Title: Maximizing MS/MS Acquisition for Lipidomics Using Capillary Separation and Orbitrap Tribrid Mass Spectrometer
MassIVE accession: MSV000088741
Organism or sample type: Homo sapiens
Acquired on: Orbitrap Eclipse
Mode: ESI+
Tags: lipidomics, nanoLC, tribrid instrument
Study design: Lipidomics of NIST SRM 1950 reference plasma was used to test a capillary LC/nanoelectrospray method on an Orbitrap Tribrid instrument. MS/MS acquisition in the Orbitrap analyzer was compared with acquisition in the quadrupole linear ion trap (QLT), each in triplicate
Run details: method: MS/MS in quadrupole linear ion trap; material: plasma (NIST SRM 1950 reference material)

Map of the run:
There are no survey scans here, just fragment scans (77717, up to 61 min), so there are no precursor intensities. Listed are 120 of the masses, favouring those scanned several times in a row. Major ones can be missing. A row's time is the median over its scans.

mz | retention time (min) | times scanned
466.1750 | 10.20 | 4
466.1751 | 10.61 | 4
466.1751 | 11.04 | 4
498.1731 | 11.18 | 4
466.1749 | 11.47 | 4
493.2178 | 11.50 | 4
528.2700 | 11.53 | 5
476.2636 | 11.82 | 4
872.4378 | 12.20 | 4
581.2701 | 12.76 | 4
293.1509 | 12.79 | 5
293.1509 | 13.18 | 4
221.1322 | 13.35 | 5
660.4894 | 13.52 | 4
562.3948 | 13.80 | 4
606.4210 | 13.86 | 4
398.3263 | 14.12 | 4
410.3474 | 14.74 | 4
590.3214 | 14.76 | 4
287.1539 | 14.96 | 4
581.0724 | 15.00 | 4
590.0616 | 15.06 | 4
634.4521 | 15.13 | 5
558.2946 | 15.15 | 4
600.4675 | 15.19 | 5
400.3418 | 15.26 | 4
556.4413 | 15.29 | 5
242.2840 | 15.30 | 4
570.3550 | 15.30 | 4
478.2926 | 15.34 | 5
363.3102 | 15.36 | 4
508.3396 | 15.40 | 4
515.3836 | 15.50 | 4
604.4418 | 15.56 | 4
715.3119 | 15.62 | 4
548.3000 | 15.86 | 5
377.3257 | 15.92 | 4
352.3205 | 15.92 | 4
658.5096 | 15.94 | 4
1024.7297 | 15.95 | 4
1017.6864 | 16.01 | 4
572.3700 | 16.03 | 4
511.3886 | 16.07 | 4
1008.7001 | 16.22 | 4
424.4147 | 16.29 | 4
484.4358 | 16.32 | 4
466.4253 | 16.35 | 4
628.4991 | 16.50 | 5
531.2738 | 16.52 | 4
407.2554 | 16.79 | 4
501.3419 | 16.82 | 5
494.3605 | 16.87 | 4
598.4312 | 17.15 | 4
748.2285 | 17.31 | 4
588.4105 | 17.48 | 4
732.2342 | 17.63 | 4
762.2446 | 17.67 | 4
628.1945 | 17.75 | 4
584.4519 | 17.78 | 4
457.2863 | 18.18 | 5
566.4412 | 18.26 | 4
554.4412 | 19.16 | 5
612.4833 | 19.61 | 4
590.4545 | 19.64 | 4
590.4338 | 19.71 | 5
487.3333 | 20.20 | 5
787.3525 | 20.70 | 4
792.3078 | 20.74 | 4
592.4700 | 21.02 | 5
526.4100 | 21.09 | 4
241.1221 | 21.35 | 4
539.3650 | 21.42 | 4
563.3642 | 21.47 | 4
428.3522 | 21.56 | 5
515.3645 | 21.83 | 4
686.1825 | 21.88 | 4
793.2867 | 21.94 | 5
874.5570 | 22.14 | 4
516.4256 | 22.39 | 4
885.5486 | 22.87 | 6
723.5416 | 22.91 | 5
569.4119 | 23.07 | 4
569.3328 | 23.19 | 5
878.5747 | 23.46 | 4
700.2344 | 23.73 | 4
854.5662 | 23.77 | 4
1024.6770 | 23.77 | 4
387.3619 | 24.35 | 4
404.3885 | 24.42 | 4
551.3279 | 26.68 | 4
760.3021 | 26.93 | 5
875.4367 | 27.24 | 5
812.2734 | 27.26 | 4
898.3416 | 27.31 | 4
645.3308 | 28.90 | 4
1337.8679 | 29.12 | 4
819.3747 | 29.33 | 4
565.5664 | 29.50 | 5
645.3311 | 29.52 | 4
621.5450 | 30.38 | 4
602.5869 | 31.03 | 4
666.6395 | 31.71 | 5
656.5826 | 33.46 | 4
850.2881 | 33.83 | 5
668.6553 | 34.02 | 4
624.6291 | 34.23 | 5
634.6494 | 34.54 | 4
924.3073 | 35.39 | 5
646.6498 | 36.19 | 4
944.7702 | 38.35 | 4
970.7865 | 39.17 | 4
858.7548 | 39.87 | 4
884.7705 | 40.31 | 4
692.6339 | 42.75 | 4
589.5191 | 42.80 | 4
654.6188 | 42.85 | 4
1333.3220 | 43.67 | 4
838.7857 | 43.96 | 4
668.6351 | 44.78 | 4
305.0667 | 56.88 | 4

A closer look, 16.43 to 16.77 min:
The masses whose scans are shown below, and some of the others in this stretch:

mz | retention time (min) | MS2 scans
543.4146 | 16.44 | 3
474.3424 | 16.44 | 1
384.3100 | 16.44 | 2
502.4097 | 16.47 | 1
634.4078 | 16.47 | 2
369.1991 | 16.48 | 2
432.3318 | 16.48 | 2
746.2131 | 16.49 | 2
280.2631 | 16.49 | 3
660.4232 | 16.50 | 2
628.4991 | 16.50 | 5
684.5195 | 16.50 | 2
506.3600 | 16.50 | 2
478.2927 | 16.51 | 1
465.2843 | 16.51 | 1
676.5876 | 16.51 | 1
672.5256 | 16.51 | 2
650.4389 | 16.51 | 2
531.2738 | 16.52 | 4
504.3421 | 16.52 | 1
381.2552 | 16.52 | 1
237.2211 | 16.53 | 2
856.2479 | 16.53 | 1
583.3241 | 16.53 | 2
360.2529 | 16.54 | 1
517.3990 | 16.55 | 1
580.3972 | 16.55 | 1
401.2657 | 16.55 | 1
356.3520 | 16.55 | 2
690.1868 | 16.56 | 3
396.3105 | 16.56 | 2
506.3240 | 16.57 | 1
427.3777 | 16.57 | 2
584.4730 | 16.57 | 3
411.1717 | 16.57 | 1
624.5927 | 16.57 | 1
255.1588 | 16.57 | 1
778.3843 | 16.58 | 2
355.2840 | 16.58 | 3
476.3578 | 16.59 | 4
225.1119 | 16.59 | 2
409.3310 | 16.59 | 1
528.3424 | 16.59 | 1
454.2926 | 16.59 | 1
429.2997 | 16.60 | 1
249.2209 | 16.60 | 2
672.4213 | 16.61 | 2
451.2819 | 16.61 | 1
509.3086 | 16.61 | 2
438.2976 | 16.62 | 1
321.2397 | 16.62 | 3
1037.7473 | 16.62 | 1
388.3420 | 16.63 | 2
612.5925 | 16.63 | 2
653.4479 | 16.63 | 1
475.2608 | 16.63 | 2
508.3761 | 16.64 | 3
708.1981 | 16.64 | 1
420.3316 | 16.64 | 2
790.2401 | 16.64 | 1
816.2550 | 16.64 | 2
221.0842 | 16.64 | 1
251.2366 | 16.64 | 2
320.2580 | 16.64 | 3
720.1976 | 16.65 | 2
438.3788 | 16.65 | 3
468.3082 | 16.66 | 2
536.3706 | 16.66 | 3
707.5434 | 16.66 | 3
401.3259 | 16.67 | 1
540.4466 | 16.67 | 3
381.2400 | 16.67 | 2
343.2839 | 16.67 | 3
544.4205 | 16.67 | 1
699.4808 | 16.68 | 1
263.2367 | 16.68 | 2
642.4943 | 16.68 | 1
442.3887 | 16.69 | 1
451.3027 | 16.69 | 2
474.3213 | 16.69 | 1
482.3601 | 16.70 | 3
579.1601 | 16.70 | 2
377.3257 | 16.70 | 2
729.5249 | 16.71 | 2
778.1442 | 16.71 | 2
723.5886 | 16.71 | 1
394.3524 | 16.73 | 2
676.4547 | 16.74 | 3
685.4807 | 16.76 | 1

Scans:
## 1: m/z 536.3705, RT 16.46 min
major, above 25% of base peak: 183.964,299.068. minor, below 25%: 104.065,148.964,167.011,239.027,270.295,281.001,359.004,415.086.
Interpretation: Ion formula probably C27H55NO7P+.

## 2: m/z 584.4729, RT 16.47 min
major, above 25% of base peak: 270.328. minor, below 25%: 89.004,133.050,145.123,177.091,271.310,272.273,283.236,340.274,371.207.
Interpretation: Composition C30H66NO9+; not identified further. A better scan would help confirm this. Much of the strong signal is not assigned to this ion.

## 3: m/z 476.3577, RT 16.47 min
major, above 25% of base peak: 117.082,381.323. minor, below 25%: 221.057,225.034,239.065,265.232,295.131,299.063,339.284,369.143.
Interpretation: Reads as siloxane background ion. A better scan would help confirm this.

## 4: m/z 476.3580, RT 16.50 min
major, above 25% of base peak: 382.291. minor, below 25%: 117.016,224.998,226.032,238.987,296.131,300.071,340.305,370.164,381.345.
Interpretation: Reads as siloxane background ion. A better scan would help confirm this.

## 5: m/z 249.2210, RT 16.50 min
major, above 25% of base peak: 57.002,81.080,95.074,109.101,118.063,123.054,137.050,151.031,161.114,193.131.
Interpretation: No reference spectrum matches. No confident formula.

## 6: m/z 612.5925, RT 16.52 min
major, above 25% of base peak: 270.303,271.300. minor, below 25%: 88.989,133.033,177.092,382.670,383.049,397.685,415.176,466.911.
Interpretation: Ion formula probably C38H78NO4+. Much of the strong signal is not assigned to this ion.

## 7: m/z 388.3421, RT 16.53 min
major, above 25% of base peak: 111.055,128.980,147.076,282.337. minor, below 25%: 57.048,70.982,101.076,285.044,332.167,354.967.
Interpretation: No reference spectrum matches. No confident formula.

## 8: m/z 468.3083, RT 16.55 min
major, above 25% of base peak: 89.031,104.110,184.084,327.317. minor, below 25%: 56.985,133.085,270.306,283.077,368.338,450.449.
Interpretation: Ion formula probably C22H47NO7P+.

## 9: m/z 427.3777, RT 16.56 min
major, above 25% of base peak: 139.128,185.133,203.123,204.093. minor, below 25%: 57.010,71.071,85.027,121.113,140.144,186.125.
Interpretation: Composition C26H51O4+; not identified further. A better scan would help confirm this. Much of the strong signal is not assigned to this ion.

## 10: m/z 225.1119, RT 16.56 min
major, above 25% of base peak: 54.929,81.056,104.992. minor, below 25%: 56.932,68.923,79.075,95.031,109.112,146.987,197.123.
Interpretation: Composition C12H17O4+; not identified further. A better scan would help confirm this.

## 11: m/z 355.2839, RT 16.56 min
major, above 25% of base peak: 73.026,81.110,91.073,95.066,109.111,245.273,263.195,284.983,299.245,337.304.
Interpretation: Ion formula probably C21H39O4+. A better scan would help confirm this. Much of the strong signal is not assigned to this ion.

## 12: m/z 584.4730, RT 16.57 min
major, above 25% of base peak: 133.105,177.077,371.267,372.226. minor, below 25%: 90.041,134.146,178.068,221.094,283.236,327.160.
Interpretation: Composition C30H66NO9+; not identified further. A better scan would help confirm this. Much of the strong signal is not assigned to this ion.

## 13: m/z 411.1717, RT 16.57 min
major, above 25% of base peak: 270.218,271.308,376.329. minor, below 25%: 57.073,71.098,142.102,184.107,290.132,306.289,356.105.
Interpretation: Composition C24H28O4P+; not identified further. A better scan would help confirm this. Much of the strong signal is not assigned to this ion.

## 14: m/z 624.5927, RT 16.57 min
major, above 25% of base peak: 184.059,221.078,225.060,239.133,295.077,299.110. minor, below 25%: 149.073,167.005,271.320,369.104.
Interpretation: Ion formula probably C39H78NO4+. Much of the strong signal is not assigned to this ion.

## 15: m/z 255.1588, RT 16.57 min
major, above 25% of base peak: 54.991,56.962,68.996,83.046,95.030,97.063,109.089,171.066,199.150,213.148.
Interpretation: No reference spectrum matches. No confident formula. Losses from the precursor: C2H2O to 213.148.

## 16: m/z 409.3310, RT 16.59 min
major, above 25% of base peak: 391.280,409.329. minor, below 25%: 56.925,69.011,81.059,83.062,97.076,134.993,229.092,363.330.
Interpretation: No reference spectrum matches. No confident formula.

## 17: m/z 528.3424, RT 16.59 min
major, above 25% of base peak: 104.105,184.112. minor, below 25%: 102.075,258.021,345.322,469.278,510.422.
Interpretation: Composition C26H52NNaO6P+; not identified further. This ion alone may not settle the call.

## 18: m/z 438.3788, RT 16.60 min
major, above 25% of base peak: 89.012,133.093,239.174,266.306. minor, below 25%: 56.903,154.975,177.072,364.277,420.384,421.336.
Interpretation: Composition C23H52NO6+; not identified further. A better scan would help confirm this.

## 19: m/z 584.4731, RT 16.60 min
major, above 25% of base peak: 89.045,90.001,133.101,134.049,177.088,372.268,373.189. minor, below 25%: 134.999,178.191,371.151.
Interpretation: Composition C30H66NO9+; not identified further. A better scan would help confirm this. Much of the strong signal is not assigned to this ion.

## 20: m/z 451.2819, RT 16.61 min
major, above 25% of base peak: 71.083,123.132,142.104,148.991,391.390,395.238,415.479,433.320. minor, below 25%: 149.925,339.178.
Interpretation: Ion formula probably C22H44O7P+. This ion alone may not settle the call.

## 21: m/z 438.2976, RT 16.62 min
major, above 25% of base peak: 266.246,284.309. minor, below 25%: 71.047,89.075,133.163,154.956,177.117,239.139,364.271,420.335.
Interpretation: Likely the lipid LPE O-16:1 (C21H44NO6P, [M+H]+). A better scan would help confirm this.

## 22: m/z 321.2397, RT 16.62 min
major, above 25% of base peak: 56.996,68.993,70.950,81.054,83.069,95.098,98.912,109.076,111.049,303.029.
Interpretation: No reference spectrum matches. No confident formula.

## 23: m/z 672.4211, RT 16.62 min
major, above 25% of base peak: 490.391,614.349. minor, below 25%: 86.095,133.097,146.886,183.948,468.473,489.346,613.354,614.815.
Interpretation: Likely the lipid PC 25:1;O (C33H64NO9P, [M+Na]+).

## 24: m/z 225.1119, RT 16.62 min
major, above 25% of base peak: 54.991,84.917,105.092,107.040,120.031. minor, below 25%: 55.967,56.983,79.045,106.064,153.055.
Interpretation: Composition C12H17O4+; not identified further. A better scan would help confirm this. Much of the strong signal is not assigned to this ion.

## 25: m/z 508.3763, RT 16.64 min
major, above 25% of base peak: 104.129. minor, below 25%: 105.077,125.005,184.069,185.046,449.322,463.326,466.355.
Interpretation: Ion formula probably C26H55NO6P+. Much of the strong signal is not assigned to this ion.

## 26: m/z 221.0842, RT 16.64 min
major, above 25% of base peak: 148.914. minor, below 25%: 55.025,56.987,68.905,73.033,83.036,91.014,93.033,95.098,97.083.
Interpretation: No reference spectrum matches. No confident formula.

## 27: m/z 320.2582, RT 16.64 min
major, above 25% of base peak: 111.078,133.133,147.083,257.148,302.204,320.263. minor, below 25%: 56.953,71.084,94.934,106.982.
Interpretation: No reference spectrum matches. No confident formula.

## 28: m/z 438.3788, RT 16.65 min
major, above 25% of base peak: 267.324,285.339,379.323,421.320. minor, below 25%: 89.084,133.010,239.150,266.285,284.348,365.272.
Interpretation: Composition C23H52NO6+; not identified further. A better scan would help confirm this.

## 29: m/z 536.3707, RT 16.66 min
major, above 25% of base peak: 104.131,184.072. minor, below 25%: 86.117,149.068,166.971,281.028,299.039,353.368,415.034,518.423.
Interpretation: Ion formula probably C27H55NO7P+.

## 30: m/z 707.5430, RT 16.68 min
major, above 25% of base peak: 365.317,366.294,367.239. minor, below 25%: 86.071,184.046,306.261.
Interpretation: C40H76NaO8+; most likely C20H38O4 as [2M+Na]+. No structure assigned. This ion alone may not settle the call.

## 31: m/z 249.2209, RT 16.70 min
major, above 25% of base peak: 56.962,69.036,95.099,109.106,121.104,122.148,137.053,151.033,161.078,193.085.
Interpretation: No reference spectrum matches. No confident formula.

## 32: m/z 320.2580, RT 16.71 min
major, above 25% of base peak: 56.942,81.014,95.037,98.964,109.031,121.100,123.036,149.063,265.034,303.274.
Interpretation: Ion formula probably C20H34NO2+. Much of the strong signal is not assigned to this ion.

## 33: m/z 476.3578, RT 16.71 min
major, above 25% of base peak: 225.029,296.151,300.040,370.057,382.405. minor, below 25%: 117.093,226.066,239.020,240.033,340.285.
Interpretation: Reads as siloxane background ion. A better scan would help confirm this.

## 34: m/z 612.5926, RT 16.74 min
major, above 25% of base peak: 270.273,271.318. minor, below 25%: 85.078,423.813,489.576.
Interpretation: Ion formula probably C38H78NO4+. Much of the strong signal is not assigned to this ion.

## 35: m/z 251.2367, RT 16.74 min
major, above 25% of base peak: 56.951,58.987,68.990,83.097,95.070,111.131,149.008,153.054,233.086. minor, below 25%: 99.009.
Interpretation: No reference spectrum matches. No confident formula.

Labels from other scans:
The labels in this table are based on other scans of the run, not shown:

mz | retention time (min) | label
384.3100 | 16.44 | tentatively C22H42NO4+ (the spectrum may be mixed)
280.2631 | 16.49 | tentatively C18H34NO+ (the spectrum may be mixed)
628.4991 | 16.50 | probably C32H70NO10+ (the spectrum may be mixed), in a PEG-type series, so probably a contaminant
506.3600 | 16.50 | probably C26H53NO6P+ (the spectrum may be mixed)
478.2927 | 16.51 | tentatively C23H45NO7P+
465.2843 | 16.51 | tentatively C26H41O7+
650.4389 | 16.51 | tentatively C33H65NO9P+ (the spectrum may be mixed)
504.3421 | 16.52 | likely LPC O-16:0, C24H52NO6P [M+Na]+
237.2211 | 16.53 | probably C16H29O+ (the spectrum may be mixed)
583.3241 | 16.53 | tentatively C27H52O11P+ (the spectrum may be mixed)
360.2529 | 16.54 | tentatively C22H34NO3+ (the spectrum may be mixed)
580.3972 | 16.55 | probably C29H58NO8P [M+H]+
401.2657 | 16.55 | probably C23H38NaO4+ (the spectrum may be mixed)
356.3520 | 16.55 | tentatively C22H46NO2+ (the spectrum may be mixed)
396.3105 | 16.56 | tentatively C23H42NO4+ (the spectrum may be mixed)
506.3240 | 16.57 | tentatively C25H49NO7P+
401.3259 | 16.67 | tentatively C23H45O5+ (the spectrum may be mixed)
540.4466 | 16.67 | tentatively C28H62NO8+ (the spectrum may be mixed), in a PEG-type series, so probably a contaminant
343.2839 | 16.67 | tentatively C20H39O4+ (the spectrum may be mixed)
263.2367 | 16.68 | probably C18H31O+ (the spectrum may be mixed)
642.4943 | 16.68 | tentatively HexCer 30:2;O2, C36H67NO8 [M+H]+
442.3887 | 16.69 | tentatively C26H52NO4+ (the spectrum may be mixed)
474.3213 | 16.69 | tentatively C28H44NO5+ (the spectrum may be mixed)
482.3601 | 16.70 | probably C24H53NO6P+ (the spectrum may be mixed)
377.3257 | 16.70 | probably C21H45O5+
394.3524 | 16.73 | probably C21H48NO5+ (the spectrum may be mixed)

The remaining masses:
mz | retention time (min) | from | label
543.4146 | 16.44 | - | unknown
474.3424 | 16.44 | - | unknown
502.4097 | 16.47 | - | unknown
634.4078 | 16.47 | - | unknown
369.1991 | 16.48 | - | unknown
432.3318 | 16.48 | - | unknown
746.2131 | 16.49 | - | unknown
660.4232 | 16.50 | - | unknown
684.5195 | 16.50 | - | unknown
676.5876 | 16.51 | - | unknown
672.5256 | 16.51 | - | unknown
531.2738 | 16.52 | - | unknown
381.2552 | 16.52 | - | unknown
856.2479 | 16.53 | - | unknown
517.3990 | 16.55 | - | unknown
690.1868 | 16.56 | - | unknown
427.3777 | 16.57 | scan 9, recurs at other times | probably C26H51O4+ (the spectrum may be mixed) (perhaps background, or a peak's tail)
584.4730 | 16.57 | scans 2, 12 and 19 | probably C30H66NO9+ (the spectrum may be mixed), in a PEG-type series, so probably a contaminant
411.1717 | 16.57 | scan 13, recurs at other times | probably C24H28O4P+ (the spectrum may be mixed) (perhaps background, or a peak's tail)
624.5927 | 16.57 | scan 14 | tentatively C39H78NO4+ (the spectrum may be mixed)
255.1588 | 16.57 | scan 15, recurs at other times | unknown (perhaps background, or a peak's tail)
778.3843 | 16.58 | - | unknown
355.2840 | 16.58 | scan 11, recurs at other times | tentatively C21H39O4+ (the spectrum may be mixed) (perhaps background, or a peak's tail)
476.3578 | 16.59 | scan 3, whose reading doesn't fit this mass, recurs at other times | unknown (perhaps background, or a peak's tail)
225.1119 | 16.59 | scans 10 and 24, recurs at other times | probably C12H17O4+ (perhaps background, or a peak's tail)
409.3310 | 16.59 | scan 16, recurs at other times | unknown (perhaps background, or a peak's tail)
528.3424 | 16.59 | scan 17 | probably C26H52NNaO6P+
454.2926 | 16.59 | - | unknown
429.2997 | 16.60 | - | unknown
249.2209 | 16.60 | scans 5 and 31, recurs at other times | unknown (perhaps background, or a peak's tail)
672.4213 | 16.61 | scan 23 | likely PC 25:1;O, C33H64NO9P [M+Na]+
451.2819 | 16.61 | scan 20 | tentatively C22H44O7P+
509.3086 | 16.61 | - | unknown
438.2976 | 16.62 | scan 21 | likely LPE O-16:1, C21H44NO6P [M+H]+
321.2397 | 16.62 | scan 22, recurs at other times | unknown (perhaps background, or a peak's tail)
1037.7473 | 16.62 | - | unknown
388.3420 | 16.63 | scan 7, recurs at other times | unknown (perhaps background, or a peak's tail)
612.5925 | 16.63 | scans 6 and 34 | tentatively C38H78NO4+ (the spectrum may be mixed)
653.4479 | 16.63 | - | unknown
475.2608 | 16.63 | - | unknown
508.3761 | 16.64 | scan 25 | tentatively C26H55NO6P+ (the spectrum may be mixed)
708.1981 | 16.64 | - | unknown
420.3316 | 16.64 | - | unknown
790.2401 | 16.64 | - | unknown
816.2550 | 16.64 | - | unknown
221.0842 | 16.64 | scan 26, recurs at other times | unknown (perhaps background, or a peak's tail)
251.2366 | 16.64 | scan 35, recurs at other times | unknown (perhaps background, or a peak's tail)
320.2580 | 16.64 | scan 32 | tentatively C20H34NO2+ (the spectrum may be mixed)
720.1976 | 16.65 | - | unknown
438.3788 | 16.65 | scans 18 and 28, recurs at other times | probably C23H52NO6+ (perhaps background, or a peak's tail)
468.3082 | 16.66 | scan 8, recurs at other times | tentatively C22H47NO7P+ (perhaps background, or a peak's tail)
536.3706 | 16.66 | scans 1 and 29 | tentatively C27H55NO7P+
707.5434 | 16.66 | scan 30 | probably C20H38O4 [2M+Na]+
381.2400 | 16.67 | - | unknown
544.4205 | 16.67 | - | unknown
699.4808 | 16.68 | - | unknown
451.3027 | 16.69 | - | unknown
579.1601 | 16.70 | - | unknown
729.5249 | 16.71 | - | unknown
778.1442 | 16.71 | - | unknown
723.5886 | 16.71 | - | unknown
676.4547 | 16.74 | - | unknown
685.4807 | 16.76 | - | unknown